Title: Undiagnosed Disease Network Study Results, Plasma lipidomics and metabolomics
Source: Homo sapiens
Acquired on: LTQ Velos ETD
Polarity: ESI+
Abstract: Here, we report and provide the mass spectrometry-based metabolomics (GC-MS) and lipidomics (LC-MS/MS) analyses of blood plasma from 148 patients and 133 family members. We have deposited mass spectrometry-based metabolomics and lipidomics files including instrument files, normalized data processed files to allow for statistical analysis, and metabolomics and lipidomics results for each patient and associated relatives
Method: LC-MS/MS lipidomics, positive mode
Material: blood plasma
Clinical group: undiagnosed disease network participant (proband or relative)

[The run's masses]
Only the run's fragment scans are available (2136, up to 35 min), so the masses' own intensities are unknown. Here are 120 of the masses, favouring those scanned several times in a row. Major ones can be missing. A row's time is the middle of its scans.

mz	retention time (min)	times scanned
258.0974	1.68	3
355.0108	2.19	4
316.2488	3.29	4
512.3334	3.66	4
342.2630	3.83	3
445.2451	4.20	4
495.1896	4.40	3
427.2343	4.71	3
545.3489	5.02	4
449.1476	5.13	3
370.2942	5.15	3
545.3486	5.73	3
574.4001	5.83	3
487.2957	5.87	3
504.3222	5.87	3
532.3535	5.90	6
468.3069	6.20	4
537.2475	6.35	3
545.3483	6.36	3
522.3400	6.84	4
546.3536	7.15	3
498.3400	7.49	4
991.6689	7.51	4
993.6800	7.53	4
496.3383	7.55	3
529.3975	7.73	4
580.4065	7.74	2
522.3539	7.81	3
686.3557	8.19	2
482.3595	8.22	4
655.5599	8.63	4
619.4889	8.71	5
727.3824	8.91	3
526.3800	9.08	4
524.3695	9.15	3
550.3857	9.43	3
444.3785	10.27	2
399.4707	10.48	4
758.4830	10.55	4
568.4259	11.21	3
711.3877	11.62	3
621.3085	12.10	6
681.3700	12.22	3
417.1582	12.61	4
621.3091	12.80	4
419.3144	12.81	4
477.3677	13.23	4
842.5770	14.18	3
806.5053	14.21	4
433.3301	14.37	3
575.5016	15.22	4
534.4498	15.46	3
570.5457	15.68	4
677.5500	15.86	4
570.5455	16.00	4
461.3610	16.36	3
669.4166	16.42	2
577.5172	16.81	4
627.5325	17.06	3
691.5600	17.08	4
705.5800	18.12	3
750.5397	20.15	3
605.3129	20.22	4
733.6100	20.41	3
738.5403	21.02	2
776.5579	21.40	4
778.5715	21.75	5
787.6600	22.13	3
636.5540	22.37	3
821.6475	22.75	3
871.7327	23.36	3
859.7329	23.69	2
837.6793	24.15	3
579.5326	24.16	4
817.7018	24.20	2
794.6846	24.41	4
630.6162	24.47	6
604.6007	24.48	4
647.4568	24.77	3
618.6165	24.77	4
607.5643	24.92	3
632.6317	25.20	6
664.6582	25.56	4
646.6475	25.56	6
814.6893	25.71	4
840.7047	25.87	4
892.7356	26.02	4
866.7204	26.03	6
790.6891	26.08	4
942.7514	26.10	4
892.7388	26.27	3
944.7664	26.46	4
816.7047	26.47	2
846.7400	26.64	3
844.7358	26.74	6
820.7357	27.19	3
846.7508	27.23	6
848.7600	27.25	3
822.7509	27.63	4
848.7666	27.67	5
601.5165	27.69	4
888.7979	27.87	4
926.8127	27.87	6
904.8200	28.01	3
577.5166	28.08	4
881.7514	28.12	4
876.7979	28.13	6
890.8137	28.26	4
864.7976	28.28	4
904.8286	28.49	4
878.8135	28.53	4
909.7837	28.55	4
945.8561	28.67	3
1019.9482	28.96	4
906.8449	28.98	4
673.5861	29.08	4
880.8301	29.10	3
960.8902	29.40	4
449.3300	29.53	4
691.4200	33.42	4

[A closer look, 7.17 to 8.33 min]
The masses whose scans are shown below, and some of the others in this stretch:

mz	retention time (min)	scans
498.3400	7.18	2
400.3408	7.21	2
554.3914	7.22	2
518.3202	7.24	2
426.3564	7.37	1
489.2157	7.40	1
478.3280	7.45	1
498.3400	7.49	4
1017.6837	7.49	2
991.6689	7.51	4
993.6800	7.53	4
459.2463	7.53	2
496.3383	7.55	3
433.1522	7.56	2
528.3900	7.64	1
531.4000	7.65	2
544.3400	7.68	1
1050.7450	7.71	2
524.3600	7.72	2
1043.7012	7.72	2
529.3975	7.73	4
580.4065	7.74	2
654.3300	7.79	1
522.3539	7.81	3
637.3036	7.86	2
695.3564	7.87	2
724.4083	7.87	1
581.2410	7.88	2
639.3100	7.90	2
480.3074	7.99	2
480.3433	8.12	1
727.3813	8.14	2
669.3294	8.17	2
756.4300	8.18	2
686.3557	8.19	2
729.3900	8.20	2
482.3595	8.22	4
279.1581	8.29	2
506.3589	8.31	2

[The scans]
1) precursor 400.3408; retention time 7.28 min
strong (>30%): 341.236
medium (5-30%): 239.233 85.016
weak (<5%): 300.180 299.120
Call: Best ion formula, uncertain: C23H46NO4+. Much of the strong signal is not assigned to this ion.

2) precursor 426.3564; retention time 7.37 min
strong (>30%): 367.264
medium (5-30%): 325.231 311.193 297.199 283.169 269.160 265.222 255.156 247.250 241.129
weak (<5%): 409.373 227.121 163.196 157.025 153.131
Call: Composition C25H48NO4+; not identified further. A better scan would help confirm this.

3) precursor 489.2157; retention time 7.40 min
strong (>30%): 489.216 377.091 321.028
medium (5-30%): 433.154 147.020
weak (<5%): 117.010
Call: Neutral losses: C4H8 to 433.154. Candidate ion formulas, none certain: C23H39O7P2+ 0.13.

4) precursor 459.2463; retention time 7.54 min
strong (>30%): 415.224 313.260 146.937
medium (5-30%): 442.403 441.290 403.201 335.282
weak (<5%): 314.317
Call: Best ion formula, uncertain: C21H41NaO7P+. A better scan would help confirm this.

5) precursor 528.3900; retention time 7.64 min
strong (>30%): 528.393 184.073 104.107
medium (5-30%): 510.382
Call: Neutral losses: H2O to 510.382. By mass alone: 104.107 C5H14NO+.

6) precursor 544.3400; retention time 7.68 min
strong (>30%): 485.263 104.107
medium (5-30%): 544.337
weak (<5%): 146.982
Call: Likely the lipid LPC 20:4 (C28H50NO7P, [M+H]+). Estimated probability 0.87.
Assigned peaks: 104.107: C5H14NO+; 485.263: C25H42O7P+ (C3H9N lost); 544.337: C28H51NO7P+ (precursor)

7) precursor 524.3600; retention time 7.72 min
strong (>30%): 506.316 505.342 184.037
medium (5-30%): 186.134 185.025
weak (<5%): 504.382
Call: Composition C26H53NO7P+; not identified further. The selected precursor is its M+2 isotope peak.

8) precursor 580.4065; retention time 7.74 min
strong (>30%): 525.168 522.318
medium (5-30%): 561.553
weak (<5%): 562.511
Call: Best ion formula, uncertain: C28H59N3O7P+. A better scan would help confirm this. Much of the strong signal is not assigned to this ion.

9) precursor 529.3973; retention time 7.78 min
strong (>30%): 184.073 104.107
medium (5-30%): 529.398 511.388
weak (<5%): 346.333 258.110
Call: Neutral losses: H2O to 511.388. Candidate ion formulas, none certain: C32H53N2O4+ 0.76; C25H58N2O7P+ 0.21. The first would be C32H52N2O4 as [M+H]+. If C32H53N2O4+: peaks explained: 511.388 C32H51N2O3+, 104.107 C5H14NO+.

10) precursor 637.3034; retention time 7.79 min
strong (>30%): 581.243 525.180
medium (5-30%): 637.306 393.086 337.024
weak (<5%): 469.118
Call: Best ion formula, uncertain: C33H51O8P2+. This ion alone may not settle the call. Estimated probability 0.67.
Assigned peaks: 337.024: C11H15O8P2+; 393.086: C15H23O8P2+; 469.118: C21H27O8P2+; 525.180: C25H35O8P2+; 581.243: C29H43O8P2+ (C4H8 lost); 637.306: C33H51O8P2+ (precursor)

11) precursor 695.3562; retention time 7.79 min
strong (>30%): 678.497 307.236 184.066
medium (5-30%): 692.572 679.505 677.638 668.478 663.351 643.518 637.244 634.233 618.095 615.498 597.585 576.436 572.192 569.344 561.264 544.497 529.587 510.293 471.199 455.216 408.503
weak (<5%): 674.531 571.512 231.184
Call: Best ion formula, uncertain: C35H57N2O8P2+. This ion alone may not settle the call.

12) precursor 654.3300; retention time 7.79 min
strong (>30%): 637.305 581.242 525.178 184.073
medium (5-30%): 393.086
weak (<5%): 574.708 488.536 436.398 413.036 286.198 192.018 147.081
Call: Best ion formula, uncertain: C33H54NO8P2+. Estimated probability 0.58.
Assigned peaks: 184.073: C5H15NO4P+; 393.086: C15H23O8P2+; 525.178: C25H35O8P2+; 581.242: C29H43O8P2+ (C4H11N lost); 637.305: C33H51O8P2+ (NH3 lost)

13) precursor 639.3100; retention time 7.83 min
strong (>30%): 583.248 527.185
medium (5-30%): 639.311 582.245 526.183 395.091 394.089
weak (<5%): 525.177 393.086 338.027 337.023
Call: Neutral losses: C4H8 to 583.248. Candidate ion formulas, none certain: C31H47N2O12+ 0.14.

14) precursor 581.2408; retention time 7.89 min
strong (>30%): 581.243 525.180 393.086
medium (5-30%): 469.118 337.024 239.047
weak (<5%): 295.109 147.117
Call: Neutral losses: C4H8 to 525.180. By mass alone: 147.117 C11H15+.

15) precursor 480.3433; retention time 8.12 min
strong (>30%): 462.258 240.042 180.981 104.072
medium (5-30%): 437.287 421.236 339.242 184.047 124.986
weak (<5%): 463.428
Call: Composition C24H51NO6P+; not identified further. A better scan would help confirm this.

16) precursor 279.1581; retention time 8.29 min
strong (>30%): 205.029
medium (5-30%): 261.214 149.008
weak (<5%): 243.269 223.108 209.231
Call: Composition C16H23O4+; not identified further. A better scan would help confirm this. Much of the strong signal is not assigned to this ion.

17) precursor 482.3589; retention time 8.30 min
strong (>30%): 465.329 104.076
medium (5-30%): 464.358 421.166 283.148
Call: Composition C24H53NO6P+; not identified further. A better scan would help confirm this.

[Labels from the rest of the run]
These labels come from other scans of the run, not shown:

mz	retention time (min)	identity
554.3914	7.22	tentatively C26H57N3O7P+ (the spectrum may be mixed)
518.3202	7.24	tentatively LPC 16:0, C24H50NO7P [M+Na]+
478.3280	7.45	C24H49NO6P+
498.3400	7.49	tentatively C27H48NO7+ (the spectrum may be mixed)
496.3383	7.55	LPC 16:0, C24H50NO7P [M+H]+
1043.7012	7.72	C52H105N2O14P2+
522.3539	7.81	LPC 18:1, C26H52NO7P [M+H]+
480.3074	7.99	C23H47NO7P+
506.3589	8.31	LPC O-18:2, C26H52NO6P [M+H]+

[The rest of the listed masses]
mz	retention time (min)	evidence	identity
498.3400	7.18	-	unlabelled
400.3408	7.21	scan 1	tentatively C23H46NO4+ (the spectrum may be mixed)
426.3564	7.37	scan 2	probably C25H48NO4+
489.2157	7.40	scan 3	unlabelled
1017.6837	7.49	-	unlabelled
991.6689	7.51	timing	probably [2M+H]+ of the molecule that gives 496.3383 (LPC 16:0)
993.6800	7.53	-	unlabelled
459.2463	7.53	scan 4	tentatively C21H41NaO7P+
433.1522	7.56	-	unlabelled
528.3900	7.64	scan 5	unlabelled
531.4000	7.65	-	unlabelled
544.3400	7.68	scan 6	likely LPC 20:4, C28H50NO7P [M+H]+
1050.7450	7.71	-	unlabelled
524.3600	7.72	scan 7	perhaps an isotope peak of C26H53NO7P+
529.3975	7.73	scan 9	unlabelled
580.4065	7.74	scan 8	tentatively C28H59N3O7P+ (the spectrum may be mixed)
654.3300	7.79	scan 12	tentatively C33H54NO8P2+
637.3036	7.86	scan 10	tentatively C33H51O8P2+
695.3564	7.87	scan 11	tentatively C35H57N2O8P2+
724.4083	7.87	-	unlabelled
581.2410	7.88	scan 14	unlabelled
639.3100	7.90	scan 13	unlabelled
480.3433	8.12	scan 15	probably C24H51NO6P+
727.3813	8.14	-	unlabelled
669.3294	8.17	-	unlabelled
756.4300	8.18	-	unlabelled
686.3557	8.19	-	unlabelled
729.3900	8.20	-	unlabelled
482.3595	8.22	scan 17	probably C24H53NO6P+
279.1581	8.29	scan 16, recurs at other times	probably C16H23O4+ (the spectrum may be mixed) (perhaps background, or a peak's tail)

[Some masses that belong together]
- At 7.55 min, 2 masses probably come from one molecule, LPC 16:0 (C24H50NO7P): 496.3383 [M+H]+ and 991.6689 [2M+H]+.